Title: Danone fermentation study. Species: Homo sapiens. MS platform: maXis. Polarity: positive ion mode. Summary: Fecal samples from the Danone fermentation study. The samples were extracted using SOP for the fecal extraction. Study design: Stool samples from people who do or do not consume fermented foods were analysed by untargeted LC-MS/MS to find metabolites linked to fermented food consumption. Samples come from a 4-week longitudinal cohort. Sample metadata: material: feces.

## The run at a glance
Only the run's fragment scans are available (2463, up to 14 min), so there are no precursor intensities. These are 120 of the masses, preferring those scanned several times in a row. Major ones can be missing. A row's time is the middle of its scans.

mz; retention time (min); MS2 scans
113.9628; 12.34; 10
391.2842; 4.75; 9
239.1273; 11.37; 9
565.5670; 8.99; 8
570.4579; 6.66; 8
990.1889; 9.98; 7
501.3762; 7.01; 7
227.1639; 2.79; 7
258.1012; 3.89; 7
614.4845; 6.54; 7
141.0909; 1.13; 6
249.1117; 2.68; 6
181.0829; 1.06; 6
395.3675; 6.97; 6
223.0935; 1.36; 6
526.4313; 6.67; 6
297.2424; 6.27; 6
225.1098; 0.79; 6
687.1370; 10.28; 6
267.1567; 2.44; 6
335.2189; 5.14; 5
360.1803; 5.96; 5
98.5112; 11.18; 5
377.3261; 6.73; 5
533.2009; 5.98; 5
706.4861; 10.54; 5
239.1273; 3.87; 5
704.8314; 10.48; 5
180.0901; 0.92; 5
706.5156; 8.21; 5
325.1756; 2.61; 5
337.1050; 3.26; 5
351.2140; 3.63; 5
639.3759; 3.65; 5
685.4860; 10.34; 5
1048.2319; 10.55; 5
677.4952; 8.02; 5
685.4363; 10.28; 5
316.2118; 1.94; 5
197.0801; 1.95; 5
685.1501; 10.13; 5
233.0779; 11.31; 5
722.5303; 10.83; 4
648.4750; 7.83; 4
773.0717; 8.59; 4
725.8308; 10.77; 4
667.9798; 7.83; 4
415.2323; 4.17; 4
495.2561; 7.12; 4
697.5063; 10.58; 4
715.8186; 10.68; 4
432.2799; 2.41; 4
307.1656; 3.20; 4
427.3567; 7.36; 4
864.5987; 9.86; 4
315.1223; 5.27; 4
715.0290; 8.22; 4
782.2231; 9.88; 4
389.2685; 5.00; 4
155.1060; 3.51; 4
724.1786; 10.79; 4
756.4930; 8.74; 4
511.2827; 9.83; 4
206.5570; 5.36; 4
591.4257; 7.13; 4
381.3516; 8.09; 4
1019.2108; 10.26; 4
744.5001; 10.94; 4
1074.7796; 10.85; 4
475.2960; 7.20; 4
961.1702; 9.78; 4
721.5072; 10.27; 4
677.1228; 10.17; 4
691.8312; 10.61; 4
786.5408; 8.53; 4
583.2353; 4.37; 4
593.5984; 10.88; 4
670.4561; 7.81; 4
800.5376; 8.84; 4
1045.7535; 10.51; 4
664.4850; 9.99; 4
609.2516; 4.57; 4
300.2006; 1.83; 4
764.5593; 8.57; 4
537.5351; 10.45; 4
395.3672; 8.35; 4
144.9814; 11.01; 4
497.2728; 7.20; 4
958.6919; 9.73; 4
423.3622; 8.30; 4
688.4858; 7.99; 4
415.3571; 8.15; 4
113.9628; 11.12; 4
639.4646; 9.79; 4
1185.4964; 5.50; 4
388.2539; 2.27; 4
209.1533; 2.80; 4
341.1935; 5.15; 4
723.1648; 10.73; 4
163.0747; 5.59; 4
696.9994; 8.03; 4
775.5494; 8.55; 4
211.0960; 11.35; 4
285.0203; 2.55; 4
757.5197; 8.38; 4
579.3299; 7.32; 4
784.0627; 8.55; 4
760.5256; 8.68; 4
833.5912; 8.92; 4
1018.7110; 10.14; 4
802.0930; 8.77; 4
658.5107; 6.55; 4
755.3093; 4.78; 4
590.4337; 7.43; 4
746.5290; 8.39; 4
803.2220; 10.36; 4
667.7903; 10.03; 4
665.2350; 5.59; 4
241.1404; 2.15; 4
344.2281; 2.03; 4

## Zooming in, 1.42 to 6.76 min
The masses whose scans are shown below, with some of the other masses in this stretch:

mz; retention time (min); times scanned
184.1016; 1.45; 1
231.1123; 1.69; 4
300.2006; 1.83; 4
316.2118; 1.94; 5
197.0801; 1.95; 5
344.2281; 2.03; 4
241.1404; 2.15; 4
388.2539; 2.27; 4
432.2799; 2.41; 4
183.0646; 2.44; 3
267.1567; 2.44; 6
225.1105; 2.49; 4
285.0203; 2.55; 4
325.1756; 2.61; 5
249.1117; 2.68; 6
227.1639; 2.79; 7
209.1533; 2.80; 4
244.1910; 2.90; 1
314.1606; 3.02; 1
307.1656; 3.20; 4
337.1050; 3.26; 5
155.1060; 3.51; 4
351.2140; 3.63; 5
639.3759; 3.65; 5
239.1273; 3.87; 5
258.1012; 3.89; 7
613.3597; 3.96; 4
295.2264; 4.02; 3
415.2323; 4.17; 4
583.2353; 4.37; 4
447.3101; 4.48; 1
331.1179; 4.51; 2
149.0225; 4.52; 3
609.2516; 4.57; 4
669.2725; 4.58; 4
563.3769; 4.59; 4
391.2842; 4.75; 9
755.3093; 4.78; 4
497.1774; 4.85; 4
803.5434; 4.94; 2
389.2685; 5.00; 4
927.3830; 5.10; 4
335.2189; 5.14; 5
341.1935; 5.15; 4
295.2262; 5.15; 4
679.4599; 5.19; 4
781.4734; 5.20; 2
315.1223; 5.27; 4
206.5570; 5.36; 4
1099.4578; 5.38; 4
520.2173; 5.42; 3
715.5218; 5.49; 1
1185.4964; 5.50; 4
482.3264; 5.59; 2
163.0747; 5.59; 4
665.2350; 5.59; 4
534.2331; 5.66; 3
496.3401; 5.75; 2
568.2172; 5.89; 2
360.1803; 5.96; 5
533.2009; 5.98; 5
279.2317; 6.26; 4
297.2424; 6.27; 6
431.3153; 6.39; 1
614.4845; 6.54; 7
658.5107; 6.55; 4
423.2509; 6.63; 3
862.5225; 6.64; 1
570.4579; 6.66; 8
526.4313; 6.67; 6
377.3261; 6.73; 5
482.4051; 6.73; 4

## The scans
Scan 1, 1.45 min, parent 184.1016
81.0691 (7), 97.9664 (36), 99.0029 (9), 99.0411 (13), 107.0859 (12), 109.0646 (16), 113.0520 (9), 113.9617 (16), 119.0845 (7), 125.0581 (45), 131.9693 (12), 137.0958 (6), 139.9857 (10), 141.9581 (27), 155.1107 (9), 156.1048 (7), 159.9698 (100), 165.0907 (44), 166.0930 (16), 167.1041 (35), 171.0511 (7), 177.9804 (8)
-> Not annotated.

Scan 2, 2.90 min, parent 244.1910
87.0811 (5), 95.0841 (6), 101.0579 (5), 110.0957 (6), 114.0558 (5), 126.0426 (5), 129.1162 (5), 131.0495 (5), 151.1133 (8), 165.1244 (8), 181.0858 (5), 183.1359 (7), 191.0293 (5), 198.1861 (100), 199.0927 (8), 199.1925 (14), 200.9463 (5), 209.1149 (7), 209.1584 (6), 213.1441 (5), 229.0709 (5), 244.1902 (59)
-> Ion formula probably C13H26NO3+.

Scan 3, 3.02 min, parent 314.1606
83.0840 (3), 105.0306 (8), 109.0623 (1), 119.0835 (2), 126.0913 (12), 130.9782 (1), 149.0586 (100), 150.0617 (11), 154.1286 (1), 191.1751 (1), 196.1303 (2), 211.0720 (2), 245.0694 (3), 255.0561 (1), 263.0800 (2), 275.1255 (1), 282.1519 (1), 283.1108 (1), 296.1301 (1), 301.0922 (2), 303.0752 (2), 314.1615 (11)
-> Ion formula probably C15H24NO6+. A better scan would help confirm this.
Assigned peaks: 314.1615 C15H24NO6+ (precursor) | 149.0586 C9H9O2+ | 126.0913 C7H12NO+

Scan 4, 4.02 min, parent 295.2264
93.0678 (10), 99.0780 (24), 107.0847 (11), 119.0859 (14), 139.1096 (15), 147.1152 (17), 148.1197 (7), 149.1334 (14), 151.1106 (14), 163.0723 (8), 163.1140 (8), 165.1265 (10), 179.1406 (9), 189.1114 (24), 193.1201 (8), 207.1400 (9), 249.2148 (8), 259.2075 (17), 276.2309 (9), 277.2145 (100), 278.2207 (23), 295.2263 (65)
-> Ion formula C18H31O3+; adduct and structure open.
Assigned peaks: 295.2263 C18H31O3+ (precursor) | 277.2145 C18H29O2+ (loss of H2O) | 193.1201 C12H17O2+ | 165.1265 C11H17O+ | 151.1106 C10H15O+ | 147.1152 C11H15+ | 107.0847 C8H11+

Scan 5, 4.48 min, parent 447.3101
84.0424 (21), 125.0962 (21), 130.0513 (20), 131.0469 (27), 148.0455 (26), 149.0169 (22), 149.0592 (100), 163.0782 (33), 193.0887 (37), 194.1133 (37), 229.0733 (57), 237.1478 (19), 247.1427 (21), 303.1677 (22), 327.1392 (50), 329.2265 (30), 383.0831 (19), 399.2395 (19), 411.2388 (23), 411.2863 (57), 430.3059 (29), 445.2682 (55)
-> Ion formula probably C27H43O5+. Much of the strong signal is not assigned to this ion.

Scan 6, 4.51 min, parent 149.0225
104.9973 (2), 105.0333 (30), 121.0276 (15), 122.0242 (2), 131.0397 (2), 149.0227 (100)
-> Ion formula C8H5O3+; adduct and structure open.
Assigned peaks: 149.0227 C8H5O3+ (precursor) | 121.0276 C7H5O2+ (loss of CO) | 105.0333 C7H5O+ (loss of CO2)

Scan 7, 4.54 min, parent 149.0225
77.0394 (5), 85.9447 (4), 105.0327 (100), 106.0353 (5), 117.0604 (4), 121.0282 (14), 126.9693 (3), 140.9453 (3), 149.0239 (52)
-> Ion formula C8H5O3+; adduct and structure open.
Assigned peaks: 149.0239 C8H5O3+ (precursor) | 121.0282 C7H5O2+ (loss of CO) | 105.0327 C7H5O+ (loss of CO2)

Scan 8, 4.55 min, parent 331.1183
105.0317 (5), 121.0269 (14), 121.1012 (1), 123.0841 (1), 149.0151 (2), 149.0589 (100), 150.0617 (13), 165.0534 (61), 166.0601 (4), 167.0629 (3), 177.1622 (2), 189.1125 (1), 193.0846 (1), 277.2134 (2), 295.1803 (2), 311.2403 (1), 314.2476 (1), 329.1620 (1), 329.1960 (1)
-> C18H19O6+; most likely C18H18O6 as [M+H]+. No structure assigned.
Ranked candidates for C18H18O6 [M+H]+: O=C(OCCOCCOC(=O)c1ccc(O)cc1)c1ccccc1 (in silico), p=0.15 | O=C(OCCOCCOC(=O)c1ccccc1O)c1ccccc1 (in silico), p=0.03 | none of these, p=0.82
Assigned peaks: 165.0534 C9H9O3+ | 149.0589 C9H9O2+ | 121.0269 C7H5O2+

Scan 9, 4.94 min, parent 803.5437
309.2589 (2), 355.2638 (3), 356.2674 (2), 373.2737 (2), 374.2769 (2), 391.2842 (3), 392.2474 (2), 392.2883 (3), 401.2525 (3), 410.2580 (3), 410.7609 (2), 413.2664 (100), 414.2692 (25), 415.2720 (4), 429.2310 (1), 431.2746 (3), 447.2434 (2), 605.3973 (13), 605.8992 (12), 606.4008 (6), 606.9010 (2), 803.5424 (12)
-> Ion formula C48H76NaO8+; adduct and structure open. Class: Steroids and steroid derivatives.
Assigned peaks: 803.5424 C48H76NaO8+ (precursor) | 605.3973 C33H58NaO8+ | 413.2664 C26H37O4+

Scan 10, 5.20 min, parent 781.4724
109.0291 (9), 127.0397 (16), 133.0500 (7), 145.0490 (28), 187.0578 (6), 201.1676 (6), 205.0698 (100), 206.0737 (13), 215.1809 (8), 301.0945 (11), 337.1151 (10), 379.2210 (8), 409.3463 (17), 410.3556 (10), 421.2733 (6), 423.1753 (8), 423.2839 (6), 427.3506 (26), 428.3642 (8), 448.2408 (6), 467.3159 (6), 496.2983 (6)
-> Ion formula probably C42H69O13+. A better scan would help confirm this.
Assigned peaks: 205.0698 C8H13O6+ | 145.0490 C6H9O4+

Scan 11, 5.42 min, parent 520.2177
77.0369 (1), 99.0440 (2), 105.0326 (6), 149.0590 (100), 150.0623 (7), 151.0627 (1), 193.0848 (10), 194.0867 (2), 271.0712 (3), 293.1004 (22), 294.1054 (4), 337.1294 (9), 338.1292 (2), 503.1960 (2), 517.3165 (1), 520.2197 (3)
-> C26H34NO10+; most likely C26H30O10 as [M+NH4]+. No structure assigned. Class: Benzene and substituted derivatives.
Ranked candidates for C26H30O10 [M+NH4]+: O=C(CCC(=O)OCCOCCOC(=O)c1ccccc1)OCCOCCOC(=O)c1ccccc1 (in silico), p=0.23 | none of these, p=0.77
Assigned peaks: 520.2197 C26H34NO10+ (precursor) | 293.1004 C15H17O6+ | 193.0848 C11H13O3+ | 149.0590 C9H9O2+ | 105.0326 C7H5O+

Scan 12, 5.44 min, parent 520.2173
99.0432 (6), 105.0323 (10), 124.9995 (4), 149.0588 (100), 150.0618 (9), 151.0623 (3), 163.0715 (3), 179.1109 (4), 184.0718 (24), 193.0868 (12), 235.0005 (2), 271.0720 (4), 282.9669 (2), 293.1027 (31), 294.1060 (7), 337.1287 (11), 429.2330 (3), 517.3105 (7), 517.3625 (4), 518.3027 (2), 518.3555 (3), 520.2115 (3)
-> Ion formula C26H34NO10+; adduct and structure open.
Assigned peaks: 520.2115 C26H34NO10+ (precursor) | 337.1287 C20H19NO4+• | 293.1027 C18H15NO3+• | 193.0868 C14H11N+• | 149.0588 C9H9O2+ | 105.0323 C7H5O+ | 99.0432 C5H7O2+

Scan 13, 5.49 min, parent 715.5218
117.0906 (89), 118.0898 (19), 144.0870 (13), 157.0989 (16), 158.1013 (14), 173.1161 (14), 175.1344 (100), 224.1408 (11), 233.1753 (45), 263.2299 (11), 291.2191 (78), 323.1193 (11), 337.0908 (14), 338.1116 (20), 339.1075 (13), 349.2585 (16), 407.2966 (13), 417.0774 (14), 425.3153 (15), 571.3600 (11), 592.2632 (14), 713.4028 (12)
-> Ion formula C36H75O13+; adduct and structure open. A better scan would help confirm this.

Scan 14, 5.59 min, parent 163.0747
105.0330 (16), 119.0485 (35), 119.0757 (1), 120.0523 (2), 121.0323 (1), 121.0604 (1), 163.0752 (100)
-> Ion formula C10H11O2+; adduct and structure open.
Ranked candidates for C10H10O2 [M+H]+: Benzoylacetone, CC(=O)CC(=O)c1ccccc1, p=0.14 | none of these, p=0.86
Assigned peaks: 163.0752 C10H11O2+ (precursor) | 119.0485 C8H7O+ (loss of C2H4O) | 105.0330 C7H5O+ (loss of C3H6O)

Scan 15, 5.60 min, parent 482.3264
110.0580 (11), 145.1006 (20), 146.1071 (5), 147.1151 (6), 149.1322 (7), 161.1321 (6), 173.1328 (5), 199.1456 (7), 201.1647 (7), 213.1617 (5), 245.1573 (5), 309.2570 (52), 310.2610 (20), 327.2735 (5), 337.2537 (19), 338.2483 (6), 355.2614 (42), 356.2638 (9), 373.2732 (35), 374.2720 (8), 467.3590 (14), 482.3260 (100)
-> Ion formula probably C30H44NO4+. A better scan would help confirm this.

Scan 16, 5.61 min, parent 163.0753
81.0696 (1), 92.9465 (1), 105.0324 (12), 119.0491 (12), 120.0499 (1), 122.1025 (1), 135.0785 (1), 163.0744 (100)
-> Ion formula C10H11O2+; adduct and structure open.
Assigned peaks: 163.0744 C10H11O2+ (precursor) | 119.0491 C8H7O+ (loss of C2H4O) | 105.0324 C7H5O+ (loss of C3H6O) | 81.0696 C6H9+ (loss of C4H2O2)

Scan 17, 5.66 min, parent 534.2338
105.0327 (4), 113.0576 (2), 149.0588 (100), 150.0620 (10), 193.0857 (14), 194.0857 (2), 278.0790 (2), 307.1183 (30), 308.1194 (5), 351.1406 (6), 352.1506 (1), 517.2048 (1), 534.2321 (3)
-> Ion formula C27H36NO10+; adduct and structure open.
Assigned peaks: 534.2321 C27H36NO10+ (precursor) | 351.1406 C18H23O7+ | 307.1183 C19H17NO3+• | 193.0857 C11H13O3+ | 149.0588 C9H9O2+ | 105.0327 C7H5O+

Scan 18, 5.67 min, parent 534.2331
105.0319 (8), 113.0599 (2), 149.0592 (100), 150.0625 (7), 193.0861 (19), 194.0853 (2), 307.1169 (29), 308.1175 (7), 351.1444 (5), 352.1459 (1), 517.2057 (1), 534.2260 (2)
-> C27H36NO10+; most likely C27H32O10 as [M+NH4]+. No structure assigned. Class: Benzene and substituted derivatives.
Ranked candidates for C27H32O10 [M+NH4]+: O=C(CCCC(=O)OCCOCCOC(=O)c1ccccc1)OCCOCCOC(=O)c1ccccc1 (in silico), p=0.20 | none of these, p=0.80
Assigned peaks: 534.2260 C27H36NO10+ (precursor) | 149.0592 C9H9O2+ | 105.0319 C7H5O+

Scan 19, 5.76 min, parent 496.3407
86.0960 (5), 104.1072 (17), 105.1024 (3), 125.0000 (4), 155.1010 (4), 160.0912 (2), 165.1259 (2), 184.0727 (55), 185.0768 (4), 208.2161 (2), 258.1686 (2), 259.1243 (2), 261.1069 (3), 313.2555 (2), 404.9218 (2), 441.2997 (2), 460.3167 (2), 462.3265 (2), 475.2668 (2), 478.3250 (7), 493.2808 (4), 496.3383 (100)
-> [M+H]+ of LPC 16:0, C24H50NO7P (rule-based lipid annotation).
Assigned peaks: 496.3383 C24H51NO7P+ (precursor) | 478.3250 C24H49NO6P+ (loss of H2O) | 460.3167 C24H47NO5P+ (loss of 2 H2O) | 184.0727 C5H15NO4P+ | 125.0000 C2H6O4P+ | 104.1072 C5H14NO+ | 86.0960 C5H12N+

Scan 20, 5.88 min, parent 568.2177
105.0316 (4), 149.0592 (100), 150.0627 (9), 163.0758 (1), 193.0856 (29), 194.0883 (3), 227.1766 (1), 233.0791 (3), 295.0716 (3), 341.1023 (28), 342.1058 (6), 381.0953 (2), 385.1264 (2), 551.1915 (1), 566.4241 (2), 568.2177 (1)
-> Ion formula C30H34NO10+; adduct and structure open.
Assigned peaks: 568.2177 C30H34NO10+ (precursor) | 341.1023 C22H15NO3+• | 193.0856 C11H13O3+ | 149.0592 C9H9O2+

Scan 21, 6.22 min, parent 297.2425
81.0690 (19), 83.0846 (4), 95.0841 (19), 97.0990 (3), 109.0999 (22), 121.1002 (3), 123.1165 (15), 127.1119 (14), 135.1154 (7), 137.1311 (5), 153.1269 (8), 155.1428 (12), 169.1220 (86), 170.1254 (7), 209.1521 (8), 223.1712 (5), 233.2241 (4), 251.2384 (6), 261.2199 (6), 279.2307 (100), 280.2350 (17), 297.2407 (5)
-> Ion formula C18H33O3+; adduct and structure open.
Assigned peaks: 297.2407 C18H33O3+ (precursor) | 279.2307 C18H31O2+ (loss of H2O) | 261.2199 C18H29O+ (loss of 2 H2O) | 209.1521 C13H21O2+ (loss of C5H12O) | 169.1220 C10H17O2+ | 155.1428 C10H19O+ | 153.1269 C10H17O+ | 137.1311 C10H17+ | 135.1154 C10H15+ | 127.1119 C8H15O+ | 123.1165 C9H15+ | 109.0999 C8H13+ | 95.0841 C7H11+ | 81.0690 C6H9+

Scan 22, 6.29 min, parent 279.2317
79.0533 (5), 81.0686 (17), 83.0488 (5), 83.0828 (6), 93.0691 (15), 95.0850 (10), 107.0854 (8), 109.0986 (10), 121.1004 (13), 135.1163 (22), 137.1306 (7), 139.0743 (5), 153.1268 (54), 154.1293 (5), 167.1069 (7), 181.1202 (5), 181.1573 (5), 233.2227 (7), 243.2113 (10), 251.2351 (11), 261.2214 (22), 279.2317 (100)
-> Ion formula C18H31O2+; adduct and structure open.
Assigned peaks: 279.2317 C18H31O2+ (precursor) | 251.2351 C17H31O+ (loss of CO) | 181.1573 C12H21O+ (loss of C6H10O) | 181.1202 C11H17O2+ (loss of C7H14) | 153.1268 C10H17O+ | 139.0743 C8H11O2+ | 135.1163 C10H15+ | 121.1004 C9H13+ | 107.0854 C8H11+ | 95.0850 C7H11+ | 93.0691 C7H9+ | 83.0488 C5H7O+ | 81.0686 C6H9+ | 79.0533 C6H7+

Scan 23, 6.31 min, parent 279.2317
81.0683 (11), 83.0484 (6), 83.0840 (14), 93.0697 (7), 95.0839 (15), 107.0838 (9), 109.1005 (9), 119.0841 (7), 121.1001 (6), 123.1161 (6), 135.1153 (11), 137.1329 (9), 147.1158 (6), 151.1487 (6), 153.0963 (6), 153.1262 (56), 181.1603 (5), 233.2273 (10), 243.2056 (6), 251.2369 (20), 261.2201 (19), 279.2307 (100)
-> Ion formula C18H31O2+; adduct and structure open.
Assigned peaks: 279.2307 C18H31O2+ (precursor) | 261.2201 C18H29O+ (loss of H2O) | 153.1262 C10H17O+ | 147.1158 C11H15+ | 135.1153 C10H15+ | 123.1161 C9H15+ | 121.1001 C9H13+ | 119.0841 C9H11+ | 109.1005 C8H13+ | 93.0697 C7H9+ | 83.0484 C5H7O+

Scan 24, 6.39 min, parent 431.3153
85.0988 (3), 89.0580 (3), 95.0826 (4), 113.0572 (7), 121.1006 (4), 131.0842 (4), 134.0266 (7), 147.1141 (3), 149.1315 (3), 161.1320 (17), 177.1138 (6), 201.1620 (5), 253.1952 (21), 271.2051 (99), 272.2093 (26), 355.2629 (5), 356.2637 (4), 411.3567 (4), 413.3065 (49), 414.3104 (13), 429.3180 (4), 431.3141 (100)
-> Ion formula C27H43O4+; adduct and structure open. A better scan would help confirm this.

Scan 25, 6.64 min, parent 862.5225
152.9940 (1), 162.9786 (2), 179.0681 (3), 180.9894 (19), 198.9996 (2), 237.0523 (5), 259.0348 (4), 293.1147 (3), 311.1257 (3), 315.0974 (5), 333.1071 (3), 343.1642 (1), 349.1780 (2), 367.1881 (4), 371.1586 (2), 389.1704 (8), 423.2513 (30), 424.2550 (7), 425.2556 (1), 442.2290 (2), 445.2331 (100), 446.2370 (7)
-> Tentatively dibutyl 2-dibutoxyphosphorylbutanedioate, CCCCOC(=O)CC(C(=O)OCCCC)P(=O)(OCCCC)OCCCC (C20H39O7P, [2M+NH4]+). This ion alone may not settle the call.
Assigned peaks: 423.2513 C27H35O4+ | 389.1704 C18H30O7P+ | 315.0974 C14H20O6P+ | 237.0523 C15H9O3+ | 180.9894 C4H6O6P+

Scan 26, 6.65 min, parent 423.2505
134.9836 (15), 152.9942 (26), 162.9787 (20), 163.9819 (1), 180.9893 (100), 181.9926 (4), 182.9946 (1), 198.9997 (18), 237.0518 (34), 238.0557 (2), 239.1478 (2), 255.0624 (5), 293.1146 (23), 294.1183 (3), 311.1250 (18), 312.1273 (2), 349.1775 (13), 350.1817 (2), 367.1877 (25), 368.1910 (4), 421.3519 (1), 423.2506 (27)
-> Comes out with scan 25, and the two masses fit one molecule, C20H39O7P, as [2M+NH4]+ there and [M+H]+ here. Likely dibutyl 2-dibutoxyphosphorylbutanedioate, CCCCOC(=O)CC(C(=O)OCCCC)P(=O)(OCCCC)OCCCC (C20H39O7P, [M+H]+).
Ranked candidates for C20H39O7P [M+H]+: dibutyl 2-dibutoxyphosphorylbutanedioate, CCCCOC(=O)CC(C(=O)OCCCC)P(=O)(OCCCC)OCCCC, p=0.76 | none of these, p=0.24
Assigned peaks: 423.2506 C20H40O7P+ (precursor) | 198.9997 C4H8O7P+ | 180.9893 C4H6O6P+ | 162.9787 C4H4O5P+ | 152.9942 C3H6O5P+ | 134.9836 C3H4O4P+

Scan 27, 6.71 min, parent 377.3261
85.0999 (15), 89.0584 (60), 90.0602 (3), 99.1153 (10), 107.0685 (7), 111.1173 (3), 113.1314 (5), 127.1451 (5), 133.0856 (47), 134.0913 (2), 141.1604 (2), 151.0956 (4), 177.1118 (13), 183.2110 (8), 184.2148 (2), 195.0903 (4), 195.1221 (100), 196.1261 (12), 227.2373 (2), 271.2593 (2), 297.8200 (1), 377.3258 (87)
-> C21H45O5+; most likely C21H44O5 as [M+H]+. No structure assigned.
Ranked candidates for C21H44O5 [M+H]+: 2-[2-[2-(2-tridecoxyethoxy)ethoxy]ethoxy]ethanol, CCCCCCCCCCCCCOCCOCCOCCOCCO, p=0.43 | 2-[2-[2-[2-(11-methyldodecoxy)ethoxy]ethoxy]ethoxy]ethanol, CC(C)CCCCCCCCCCOCCOCCOCCOCCO, p=0.05 | none of these, p=0.52
Assigned peaks: 377.3258 C21H45O5+ (precursor) | 195.1221 C8H19O5+ | 151.0956 C6H15O4+ | 113.1314 C8H17+ | 99.1153 C7H15+ | 85.0999 C6H13+

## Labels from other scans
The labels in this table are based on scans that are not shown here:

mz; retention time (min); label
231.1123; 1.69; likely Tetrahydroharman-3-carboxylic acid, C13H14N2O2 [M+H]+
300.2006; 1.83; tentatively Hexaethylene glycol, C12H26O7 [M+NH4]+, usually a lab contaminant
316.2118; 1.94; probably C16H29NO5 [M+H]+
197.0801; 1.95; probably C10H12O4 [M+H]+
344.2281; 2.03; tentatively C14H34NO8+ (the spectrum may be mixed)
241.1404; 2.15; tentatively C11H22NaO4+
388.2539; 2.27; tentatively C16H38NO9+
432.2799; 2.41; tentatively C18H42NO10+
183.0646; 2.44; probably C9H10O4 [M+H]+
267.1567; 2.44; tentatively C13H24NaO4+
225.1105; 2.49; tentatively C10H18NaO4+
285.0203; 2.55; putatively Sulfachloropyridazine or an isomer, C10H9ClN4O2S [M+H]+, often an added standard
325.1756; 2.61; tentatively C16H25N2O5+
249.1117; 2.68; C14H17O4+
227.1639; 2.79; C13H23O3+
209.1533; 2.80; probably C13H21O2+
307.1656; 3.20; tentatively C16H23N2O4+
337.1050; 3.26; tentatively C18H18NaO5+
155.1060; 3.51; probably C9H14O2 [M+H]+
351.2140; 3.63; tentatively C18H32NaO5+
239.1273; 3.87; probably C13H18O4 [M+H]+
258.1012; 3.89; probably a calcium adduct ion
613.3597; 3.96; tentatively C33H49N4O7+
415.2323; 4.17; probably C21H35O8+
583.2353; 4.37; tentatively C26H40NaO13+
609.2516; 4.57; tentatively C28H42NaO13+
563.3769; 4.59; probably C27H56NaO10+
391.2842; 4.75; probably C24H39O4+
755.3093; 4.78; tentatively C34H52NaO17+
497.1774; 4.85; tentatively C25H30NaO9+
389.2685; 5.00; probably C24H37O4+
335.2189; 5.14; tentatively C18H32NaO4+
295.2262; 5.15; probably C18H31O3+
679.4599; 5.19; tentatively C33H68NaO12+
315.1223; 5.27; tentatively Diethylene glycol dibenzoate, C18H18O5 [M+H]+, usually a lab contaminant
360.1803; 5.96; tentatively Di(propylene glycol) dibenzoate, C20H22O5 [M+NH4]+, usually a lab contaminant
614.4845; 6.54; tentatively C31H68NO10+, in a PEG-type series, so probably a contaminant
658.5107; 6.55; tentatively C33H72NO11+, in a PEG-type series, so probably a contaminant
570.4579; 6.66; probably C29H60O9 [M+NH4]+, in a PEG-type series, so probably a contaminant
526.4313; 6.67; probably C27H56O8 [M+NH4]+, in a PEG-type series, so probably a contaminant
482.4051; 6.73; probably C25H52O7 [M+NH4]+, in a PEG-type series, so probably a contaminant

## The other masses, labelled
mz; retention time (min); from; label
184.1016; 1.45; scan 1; unassigned
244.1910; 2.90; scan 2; tentatively C13H26NO3+
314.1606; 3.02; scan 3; tentatively C15H24NO6+
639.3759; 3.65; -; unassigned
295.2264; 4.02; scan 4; C18H31O3+
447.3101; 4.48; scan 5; tentatively C27H43O5+ (the spectrum may be mixed)
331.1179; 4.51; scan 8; probably C18H18O6 [M+H]+
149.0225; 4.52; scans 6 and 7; C8H5O3+
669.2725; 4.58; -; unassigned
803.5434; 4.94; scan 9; C48H76NaO8+
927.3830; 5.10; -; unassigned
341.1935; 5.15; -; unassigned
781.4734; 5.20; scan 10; tentatively C42H69O13+
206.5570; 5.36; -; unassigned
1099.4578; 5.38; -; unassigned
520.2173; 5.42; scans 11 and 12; probably C26H30O10 [M+NH4]+
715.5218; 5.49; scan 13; probably C36H75O13+
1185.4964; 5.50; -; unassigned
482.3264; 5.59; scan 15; tentatively C30H44NO4+
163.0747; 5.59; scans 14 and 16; C10H11O2+
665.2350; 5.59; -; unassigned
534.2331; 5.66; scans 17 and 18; probably C27H32O10 [M+NH4]+
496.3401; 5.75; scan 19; LPC 16:0, C24H50NO7P [M+H]+
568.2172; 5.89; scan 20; C30H34NO10+
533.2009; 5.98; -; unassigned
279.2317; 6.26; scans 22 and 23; C18H31O2+
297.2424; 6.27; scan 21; C18H33O3+
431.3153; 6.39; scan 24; probably C27H43O4+
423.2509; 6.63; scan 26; likely dibutyl 2-dibutoxyphosphorylbutanedioate, C20H39O7P [M+H]+, usually a lab contaminant
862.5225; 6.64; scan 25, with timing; probably [2M+NH4]+ of the molecule that gives 423.2509 (likely dibutyl 2-dibutoxyphosphorylbutanedioate), usually a lab contaminant
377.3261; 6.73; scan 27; probably C21H44O5 [M+H]+, in a PEG-type series, so probably a contaminant

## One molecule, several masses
- At 6.63 min, 2 masses probably come from one molecule, likely dibutyl 2-dibutoxyphosphorylbutanedioate (C20H39O7P), usually a lab contaminant: 423.2509 [M+H]+ and 862.5225 [2M+NH4]+.